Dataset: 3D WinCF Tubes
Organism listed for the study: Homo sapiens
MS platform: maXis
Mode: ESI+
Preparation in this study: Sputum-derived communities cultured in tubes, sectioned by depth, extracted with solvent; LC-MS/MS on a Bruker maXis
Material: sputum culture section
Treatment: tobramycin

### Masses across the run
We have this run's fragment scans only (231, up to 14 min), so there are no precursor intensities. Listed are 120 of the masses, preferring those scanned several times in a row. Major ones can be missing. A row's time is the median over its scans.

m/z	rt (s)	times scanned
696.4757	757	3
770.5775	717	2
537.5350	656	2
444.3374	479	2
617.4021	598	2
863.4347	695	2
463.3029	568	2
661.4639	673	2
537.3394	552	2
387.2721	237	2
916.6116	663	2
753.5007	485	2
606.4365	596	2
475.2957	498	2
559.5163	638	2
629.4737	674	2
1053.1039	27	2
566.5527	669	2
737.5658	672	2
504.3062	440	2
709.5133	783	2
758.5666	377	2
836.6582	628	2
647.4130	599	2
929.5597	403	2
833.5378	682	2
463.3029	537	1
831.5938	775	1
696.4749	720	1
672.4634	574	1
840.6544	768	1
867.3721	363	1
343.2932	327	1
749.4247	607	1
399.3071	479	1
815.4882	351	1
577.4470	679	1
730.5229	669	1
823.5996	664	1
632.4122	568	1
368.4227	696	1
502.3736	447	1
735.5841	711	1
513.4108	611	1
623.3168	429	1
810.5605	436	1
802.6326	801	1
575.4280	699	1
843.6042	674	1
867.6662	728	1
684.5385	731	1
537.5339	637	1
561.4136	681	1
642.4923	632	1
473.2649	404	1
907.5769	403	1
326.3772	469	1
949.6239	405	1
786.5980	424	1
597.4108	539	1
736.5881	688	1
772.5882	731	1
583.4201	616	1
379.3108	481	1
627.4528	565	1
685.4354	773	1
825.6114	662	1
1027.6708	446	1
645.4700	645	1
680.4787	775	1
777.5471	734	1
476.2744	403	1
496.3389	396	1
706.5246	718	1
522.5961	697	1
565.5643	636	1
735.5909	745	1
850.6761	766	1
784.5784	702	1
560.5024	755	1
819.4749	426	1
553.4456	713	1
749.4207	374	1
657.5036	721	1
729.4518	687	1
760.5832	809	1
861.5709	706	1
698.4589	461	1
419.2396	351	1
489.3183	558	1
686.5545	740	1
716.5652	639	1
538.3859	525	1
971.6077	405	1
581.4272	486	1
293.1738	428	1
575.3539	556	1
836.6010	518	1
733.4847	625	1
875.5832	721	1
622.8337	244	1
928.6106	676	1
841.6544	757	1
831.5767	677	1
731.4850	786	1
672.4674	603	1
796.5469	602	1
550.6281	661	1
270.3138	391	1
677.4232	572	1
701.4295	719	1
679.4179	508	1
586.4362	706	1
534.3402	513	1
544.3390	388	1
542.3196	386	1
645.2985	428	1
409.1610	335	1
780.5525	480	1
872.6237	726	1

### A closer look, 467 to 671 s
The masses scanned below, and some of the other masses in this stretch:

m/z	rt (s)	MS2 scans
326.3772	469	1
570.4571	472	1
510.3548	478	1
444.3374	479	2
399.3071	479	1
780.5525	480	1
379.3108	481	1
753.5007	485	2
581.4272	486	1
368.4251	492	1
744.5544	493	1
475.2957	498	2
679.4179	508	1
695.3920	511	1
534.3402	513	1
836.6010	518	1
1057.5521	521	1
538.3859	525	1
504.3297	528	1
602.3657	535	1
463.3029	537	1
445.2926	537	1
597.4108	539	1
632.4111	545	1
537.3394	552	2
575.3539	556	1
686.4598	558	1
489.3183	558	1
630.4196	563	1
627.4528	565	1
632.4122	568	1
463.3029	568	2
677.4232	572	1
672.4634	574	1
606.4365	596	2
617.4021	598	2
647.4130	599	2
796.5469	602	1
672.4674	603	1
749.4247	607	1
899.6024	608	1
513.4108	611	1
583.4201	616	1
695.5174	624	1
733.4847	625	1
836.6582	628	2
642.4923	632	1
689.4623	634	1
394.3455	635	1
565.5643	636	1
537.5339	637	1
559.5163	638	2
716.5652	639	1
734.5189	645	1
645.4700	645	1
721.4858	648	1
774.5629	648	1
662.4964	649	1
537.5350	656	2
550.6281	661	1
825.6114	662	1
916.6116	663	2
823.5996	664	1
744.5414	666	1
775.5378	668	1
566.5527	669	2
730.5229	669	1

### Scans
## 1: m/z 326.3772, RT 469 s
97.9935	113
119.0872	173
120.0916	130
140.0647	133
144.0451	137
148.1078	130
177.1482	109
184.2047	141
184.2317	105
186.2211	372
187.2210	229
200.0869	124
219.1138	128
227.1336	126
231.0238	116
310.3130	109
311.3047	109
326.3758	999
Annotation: Tentatively Didecyl-dimethylammonium, CCCCCCCCCC[N+](C)(C)CCCCCCCCCC or a related isomer (C22H48N, [M]+). Some main peaks are unassigned, so the spectrum may be mixed.

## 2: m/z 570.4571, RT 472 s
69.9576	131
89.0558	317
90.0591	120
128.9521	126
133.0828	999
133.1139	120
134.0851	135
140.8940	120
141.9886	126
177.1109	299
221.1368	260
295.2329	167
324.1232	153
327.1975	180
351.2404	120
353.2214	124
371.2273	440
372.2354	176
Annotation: Tentative composition C29H64NO9+. Some main peaks are unassigned, so the spectrum may be mixed.

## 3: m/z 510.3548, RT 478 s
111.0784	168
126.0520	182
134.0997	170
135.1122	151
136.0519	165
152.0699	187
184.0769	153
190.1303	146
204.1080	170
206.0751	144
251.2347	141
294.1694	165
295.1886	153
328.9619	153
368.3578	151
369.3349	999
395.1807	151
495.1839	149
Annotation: Tentative composition C25H53NO7P+.

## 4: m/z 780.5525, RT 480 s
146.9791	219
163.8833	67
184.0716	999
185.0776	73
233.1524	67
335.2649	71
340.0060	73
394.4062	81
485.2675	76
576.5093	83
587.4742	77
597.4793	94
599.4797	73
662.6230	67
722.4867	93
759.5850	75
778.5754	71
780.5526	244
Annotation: Ion C44H79NO8P+, likely [M+H]+ of C44H78NO8P; structure open. Class: Glycerophospholipids.
Annotated peaks:
780.5526: precursor
485.2675: C25H42O7P+
394.4062: C26H52NO+
233.1524: C15H21O2+

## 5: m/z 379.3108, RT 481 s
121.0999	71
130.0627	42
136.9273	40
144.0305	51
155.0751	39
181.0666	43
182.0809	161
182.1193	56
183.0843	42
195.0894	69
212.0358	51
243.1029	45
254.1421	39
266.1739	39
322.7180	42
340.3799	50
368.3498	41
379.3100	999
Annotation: Tentative composition C24H40N2Na+. This scan alone may not settle the call.

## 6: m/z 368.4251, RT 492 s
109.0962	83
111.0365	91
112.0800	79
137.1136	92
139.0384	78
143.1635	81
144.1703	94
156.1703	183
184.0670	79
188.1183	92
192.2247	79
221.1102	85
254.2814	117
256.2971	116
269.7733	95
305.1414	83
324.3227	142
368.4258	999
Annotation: Tentative composition C25H54N+.

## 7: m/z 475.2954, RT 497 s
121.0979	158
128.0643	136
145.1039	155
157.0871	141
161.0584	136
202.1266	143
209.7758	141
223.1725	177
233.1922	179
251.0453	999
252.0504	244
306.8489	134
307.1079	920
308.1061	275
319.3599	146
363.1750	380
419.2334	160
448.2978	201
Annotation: Tentative composition C28H44O4P+. This scan alone may not settle the call.

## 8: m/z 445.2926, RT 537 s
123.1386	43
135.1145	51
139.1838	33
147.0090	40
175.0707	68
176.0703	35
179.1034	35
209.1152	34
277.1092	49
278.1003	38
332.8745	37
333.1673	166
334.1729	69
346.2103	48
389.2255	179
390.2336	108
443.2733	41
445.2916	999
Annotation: Tentative composition C25H42NaO5+. Another ion of the same compound would help confirm this.
Annotated peaks:
445.2916: precursor
389.2255: C21H34NaO5+
333.1673: C17H26NaO5+
179.1034: C9H16NaO2+

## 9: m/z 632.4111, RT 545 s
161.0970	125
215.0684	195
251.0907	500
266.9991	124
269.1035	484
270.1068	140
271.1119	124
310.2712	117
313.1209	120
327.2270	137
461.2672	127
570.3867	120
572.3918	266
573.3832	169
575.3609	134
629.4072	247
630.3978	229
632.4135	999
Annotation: Tentative composition C36H58NO8+. This scan alone may not settle the call.
Annotated peaks:
632.4135: precursor
572.3918: C34H54NO6+
313.1209: C22H17O2+
310.2712: C19H36NO2+
271.1119: C20H15O+
251.0907: C13H15O5+
215.0684: C13H11O3+

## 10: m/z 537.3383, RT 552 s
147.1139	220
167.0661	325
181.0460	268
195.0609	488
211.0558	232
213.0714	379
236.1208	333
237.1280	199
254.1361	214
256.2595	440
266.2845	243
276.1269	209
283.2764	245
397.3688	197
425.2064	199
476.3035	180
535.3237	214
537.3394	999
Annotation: Tentative composition C28H50NaO8+. The call may need more than this one scan.
Annotated peaks:
537.3394: precursor
397.3688: C25H49O3+
237.1280: C17H17O+
213.0714: C8H14NaO5+
211.0558: C8H12NaO5+
195.0609: C8H12NaO4+
181.0460: C7H10NaO4+
167.0661: C7H12NaO3+

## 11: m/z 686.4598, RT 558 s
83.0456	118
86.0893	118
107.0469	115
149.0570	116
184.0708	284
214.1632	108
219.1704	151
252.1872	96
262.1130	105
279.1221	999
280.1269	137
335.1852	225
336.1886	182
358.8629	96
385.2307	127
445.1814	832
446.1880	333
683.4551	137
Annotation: Ion C40H64NO8+, likely [M+NH4]+ of C40H60O8; structure open. Class: Benzene and substituted derivatives. This scan alone may not settle the call.
Ranked candidates for C40H60O8 [M+NH4]+:
CC(C)(C)c1cc(CCC(=O)OCC2(COC(=O)CCc3cc(C(C)(C)C)c(O)c(C(C)(C)C)c3)COCOC2)cc(C(C)(C)C)c1O (in silico): 0.15
CC(COC=O)(COC(=O)CCc1cc(C(C)(C)C)c(O)c(C(C)(C)C)c1)COC(=O)CCc1cc(C(C)(C)C)c(O)c(C(C)(C)C)c1: 0.04
none of these: 0.81
Annotated peaks:
445.1814: C24H29O8+
335.1852: C19H27O5+
279.1221: C15H19O5+

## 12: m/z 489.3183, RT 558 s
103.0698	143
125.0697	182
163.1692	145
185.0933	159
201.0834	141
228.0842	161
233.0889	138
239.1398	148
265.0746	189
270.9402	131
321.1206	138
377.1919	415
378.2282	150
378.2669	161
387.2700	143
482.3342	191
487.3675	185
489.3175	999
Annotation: Tentative composition C27H46NaO6+. Another ion of the same compound would help confirm this. Some main peaks are unassigned, so the spectrum may be mixed.

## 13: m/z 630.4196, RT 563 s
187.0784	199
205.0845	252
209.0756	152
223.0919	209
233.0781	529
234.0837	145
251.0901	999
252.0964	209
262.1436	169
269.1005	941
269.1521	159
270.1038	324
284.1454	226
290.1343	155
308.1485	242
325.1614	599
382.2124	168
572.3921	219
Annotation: Tentative composition C33H60NO10+. This scan alone may not settle the call.
Annotated peaks:
325.1614: C17H25O6+
308.1485: C16H22NO5+
269.1521: C18H21O2+
269.1005: C13H17O6+
262.1436: C15H20NO3+
251.0901: C13H15O5+
233.0781: C13H13O4+
205.0845: C12H13O3+

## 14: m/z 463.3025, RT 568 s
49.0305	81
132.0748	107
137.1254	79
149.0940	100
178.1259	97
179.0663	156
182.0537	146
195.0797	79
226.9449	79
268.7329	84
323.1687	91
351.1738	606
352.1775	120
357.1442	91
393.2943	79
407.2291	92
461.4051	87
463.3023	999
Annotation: Tentative composition C25H44NaO6+.

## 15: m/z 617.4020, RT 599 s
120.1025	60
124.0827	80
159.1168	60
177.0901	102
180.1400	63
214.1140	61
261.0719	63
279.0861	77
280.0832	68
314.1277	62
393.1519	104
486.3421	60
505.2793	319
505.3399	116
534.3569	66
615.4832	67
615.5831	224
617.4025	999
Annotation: Fragments with one fitting formula: 159.1168 C12H15+, 120.1025 C5H14NO2+.

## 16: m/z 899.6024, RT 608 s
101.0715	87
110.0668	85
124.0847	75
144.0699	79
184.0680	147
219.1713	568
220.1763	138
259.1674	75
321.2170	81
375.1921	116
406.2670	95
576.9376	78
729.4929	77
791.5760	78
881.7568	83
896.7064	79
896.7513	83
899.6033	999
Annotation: Tentative composition C56H83O9+. Another ion of the same compound would help confirm this.

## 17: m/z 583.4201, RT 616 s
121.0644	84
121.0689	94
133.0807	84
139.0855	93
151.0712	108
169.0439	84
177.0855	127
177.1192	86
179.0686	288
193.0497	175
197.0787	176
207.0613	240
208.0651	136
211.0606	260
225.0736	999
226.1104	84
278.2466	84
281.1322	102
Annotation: Tentative composition C33H59O8+. Another ion of the same compound would help confirm this.
Annotated peaks:
225.0736: C11H13O5+
211.0606: C10H11O5+
197.0787: C10H13O4+
193.0497: C10H9O4+
179.0686: C10H11O3+
121.0644: C8H9O+

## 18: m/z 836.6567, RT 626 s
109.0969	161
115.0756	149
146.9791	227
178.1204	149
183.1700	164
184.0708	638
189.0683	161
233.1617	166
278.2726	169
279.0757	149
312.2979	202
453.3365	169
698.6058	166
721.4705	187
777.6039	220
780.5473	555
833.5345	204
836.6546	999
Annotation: Tentative composition C47H92NNaO7P+. Another ion of the same compound would help confirm this.

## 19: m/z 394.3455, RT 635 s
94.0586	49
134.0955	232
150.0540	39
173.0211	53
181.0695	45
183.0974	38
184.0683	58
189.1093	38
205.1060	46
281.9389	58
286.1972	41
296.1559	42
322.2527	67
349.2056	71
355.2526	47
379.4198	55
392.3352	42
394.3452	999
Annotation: Tentatively DODPA, CC(C)(C)CC(C)(C)c1ccc(Nc2ccc(C(C)(C)CC(C)(C)C)cc2)cc1 or a related isomer (C28H43N, [M+H]+).

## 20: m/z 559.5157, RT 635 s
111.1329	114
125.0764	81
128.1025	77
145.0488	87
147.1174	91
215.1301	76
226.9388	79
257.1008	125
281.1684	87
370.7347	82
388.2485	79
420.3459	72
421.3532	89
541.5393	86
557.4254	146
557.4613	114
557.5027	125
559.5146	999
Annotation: Tentative composition C34H68N2NaO2+. Another ion of the same compound would help confirm this.

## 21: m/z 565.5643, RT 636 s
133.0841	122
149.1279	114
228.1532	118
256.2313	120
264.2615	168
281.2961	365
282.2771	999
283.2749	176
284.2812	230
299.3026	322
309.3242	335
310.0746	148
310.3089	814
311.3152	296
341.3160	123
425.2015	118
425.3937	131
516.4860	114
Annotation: Tentatively N-[2-(hexadecanoylamino)ethyl]octadecanamide, CCCCCCCCCCCCCCCCCC(=O)NCCNC(=O)CCCCCCCCCCCCCCC or a related isomer (C36H72N2O2, [M+H]+). This scan alone may not settle the call.
Annotated peaks:
341.3160: C20H41N2O2+
310.3089: C20H40NO+
309.3242: C20H41N2+
299.3026: C18H39N2O+
283.2749: C17H35N2O+
282.2771: C18H36NO+
281.2961: C18H37N2+
149.1279: C6H17N2O2+

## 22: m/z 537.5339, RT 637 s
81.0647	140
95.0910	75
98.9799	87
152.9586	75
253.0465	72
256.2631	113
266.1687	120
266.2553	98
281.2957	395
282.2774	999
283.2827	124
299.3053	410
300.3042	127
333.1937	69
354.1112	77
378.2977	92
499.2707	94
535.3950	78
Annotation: Ion C34H69N2O2+, likely [M+H]+ of C34H68N2O2; structure open. Class: Fatty Acyls.
Ranked candidates for C34H68N2O2 [M+H]+:
N-[2-(hexadecanoylamino)ethyl]hexadecanamide, CCCCCCCCCCCCCCCC(=O)NCCNC(=O)CCCCCCCCCCCCCCC: 0.38
2-hexyl-N-[2-(2-hexyldecanoylamino)ethyl]decanamide, CCCCCCCCC(CCCCCC)C(=O)NCCNC(=O)C(CCCCCC)CCCCCCCC: 0.04
none of these: 0.58
Annotated peaks:
299.3053: C18H39N2O+
282.2774: C18H36NO+
281.2957: C18H37N2+
256.2631: C16H34NO+

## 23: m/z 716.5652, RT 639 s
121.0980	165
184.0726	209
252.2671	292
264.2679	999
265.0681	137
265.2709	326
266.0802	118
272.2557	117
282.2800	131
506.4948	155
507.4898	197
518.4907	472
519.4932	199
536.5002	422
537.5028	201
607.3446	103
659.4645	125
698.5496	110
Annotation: Tentatively the lipid HexCer 34:1;O3 (C40H77NO9, [M+H]+).
Annotated peaks:
698.5496: C40H76NO8+
536.5002: C34H66NO3+
518.4907: C34H64NO2+
507.4898: C37H63+
506.4948: C33H64NO2+
282.2800: C18H36NO+
272.2557: C16H34NO2+
265.0681: C13H13O6+
264.2679: C18H34N+
252.2671: C17H34N+

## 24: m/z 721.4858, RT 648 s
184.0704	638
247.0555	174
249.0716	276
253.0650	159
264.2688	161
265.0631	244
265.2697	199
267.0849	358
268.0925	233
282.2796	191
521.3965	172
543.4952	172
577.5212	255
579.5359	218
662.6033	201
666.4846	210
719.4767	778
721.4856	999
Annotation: Unassigned.

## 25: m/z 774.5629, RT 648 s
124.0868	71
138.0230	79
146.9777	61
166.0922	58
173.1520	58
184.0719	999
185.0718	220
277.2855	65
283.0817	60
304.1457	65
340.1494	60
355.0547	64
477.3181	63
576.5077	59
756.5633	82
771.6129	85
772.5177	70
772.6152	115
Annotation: Tentative composition C42H81NO9P+. Class: Glycerophospholipids.
Annotated peaks:
340.1494: C13H27NO7P+
173.1520: C10H21O2+

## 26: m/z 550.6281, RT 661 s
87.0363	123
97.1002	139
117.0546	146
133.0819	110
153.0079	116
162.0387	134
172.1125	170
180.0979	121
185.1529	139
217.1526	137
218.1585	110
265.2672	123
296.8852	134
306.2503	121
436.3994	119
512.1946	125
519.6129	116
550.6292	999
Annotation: Tentative composition C38H80N+. Some main peaks are unassigned, so the spectrum may be mixed.

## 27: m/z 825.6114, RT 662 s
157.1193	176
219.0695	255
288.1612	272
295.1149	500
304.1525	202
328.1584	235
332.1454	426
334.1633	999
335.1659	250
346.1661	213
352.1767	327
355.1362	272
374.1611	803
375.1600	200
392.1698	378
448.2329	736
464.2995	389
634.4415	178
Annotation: Tentative composition C46H86N2O8P+. Another ion of the same compound would help confirm this.

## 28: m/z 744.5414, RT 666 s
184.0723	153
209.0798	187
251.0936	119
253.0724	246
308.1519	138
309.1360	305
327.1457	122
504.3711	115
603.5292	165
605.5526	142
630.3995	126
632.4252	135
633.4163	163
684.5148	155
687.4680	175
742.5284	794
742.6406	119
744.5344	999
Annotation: Mass differences fit C2H4O2 to 684.5148. Formula candidates: C44H74NO8+, score 0.32.

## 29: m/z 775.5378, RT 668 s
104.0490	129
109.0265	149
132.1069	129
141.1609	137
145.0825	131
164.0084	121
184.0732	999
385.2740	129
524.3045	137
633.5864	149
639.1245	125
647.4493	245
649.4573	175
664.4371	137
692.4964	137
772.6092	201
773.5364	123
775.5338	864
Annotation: Tentatively the lipid SM 39:7;O4 (C44H77N2O8P, [M+H-H2O]+).
Annotated peaks:
775.5338: precursor
692.4964: C40H71NO6P+
664.4371: C37H63NO7P+
649.4573: C38H66O6P+
647.4493: C37H64N2O5P+
104.0490: C7H6N+

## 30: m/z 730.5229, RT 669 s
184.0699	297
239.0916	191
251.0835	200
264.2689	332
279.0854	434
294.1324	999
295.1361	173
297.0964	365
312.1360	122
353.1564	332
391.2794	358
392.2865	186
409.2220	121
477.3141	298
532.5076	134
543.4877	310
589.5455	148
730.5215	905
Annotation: Tentative composition C44H68N5O4+. This scan alone may not settle the call.
Annotated peaks:
730.5215: precursor
409.2220: C23H29N4O3+
392.2865: C22H38N3O3+
312.1360: C22H18NO+
297.0964: C15H13N4O3+
294.1324: C16H16N5O+
279.0854: C15H11N4O2+
264.2689: C18H34N+
251.0835: C20H11+
239.0916: C13H11N4O+

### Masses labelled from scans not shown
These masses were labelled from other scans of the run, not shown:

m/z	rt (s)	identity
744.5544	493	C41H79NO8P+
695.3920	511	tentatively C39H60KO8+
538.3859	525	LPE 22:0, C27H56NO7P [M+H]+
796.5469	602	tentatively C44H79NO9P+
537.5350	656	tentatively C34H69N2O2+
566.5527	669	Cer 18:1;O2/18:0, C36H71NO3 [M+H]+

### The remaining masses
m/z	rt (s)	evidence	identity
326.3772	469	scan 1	tentatively Didecyl-dimethylammonium or an isomer, C22H48N [M]+ (the spectrum may be mixed), usually a lab contaminant
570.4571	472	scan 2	tentatively C29H64NO9+ (the spectrum may be mixed)
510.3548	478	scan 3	tentatively C25H53NO7P+
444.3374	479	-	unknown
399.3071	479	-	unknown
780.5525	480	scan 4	probably C44H78NO8P [M+H]+
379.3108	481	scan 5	tentatively C24H40N2Na+
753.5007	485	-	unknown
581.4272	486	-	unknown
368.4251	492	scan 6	tentatively C25H54N+
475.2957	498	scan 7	tentatively C28H44O4P+
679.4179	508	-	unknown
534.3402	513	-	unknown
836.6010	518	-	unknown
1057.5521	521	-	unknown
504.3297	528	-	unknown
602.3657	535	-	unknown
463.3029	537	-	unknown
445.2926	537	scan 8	tentatively C25H42NaO5+
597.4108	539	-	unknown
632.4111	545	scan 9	tentatively C36H58NO8+
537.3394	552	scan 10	tentatively C28H50NaO8+
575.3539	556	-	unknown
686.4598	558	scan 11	probably C40H60O8 [M+NH4]+
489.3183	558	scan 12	tentatively C27H46NaO6+ (the spectrum may be mixed)
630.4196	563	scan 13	tentatively C33H60NO10+
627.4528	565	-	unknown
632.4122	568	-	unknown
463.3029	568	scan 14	tentatively C25H44NaO6+
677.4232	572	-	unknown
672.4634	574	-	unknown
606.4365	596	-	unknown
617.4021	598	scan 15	unknown
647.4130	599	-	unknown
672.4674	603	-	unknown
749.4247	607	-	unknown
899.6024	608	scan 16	tentatively C56H83O9+
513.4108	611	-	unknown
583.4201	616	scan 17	tentatively C33H59O8+
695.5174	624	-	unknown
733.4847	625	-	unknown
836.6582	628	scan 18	tentatively C47H92NNaO7P+
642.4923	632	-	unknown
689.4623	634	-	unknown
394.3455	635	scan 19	tentatively DODPA or an isomer, C28H43N [M+H]+, usually a lab contaminant
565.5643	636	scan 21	tentatively N-[2-(hexadecanoylamino)ethyl]octadecanamide or an isomer, C36H72N2O2 [M+H]+, usually a lab contaminant
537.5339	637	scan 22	probably C34H68N2O2 [M+H]+
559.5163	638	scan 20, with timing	probably [M+Na]+ of the molecule that gives 537.5339 (C34H68N2O2)
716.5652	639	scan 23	tentatively HexCer 34:1;O3, C40H77NO9 [M+H]+
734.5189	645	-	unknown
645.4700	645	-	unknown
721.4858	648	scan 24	unknown
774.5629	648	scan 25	tentatively C42H81NO9P+
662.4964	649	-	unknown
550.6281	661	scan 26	tentatively C38H80N+ (the spectrum may be mixed)
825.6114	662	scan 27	tentatively C46H86N2O8P+
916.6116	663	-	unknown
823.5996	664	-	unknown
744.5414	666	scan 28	unknown
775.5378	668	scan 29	tentatively SM 39:7;O4, C44H77N2O8P [M+H-H2O]+
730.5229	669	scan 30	tentatively C44H68N5O4+

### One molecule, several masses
- At 637 s, 2 masses probably come from one molecule, C34H68N2O2: 537.5339 [M+H]+ and 559.5163 [M+Na]+.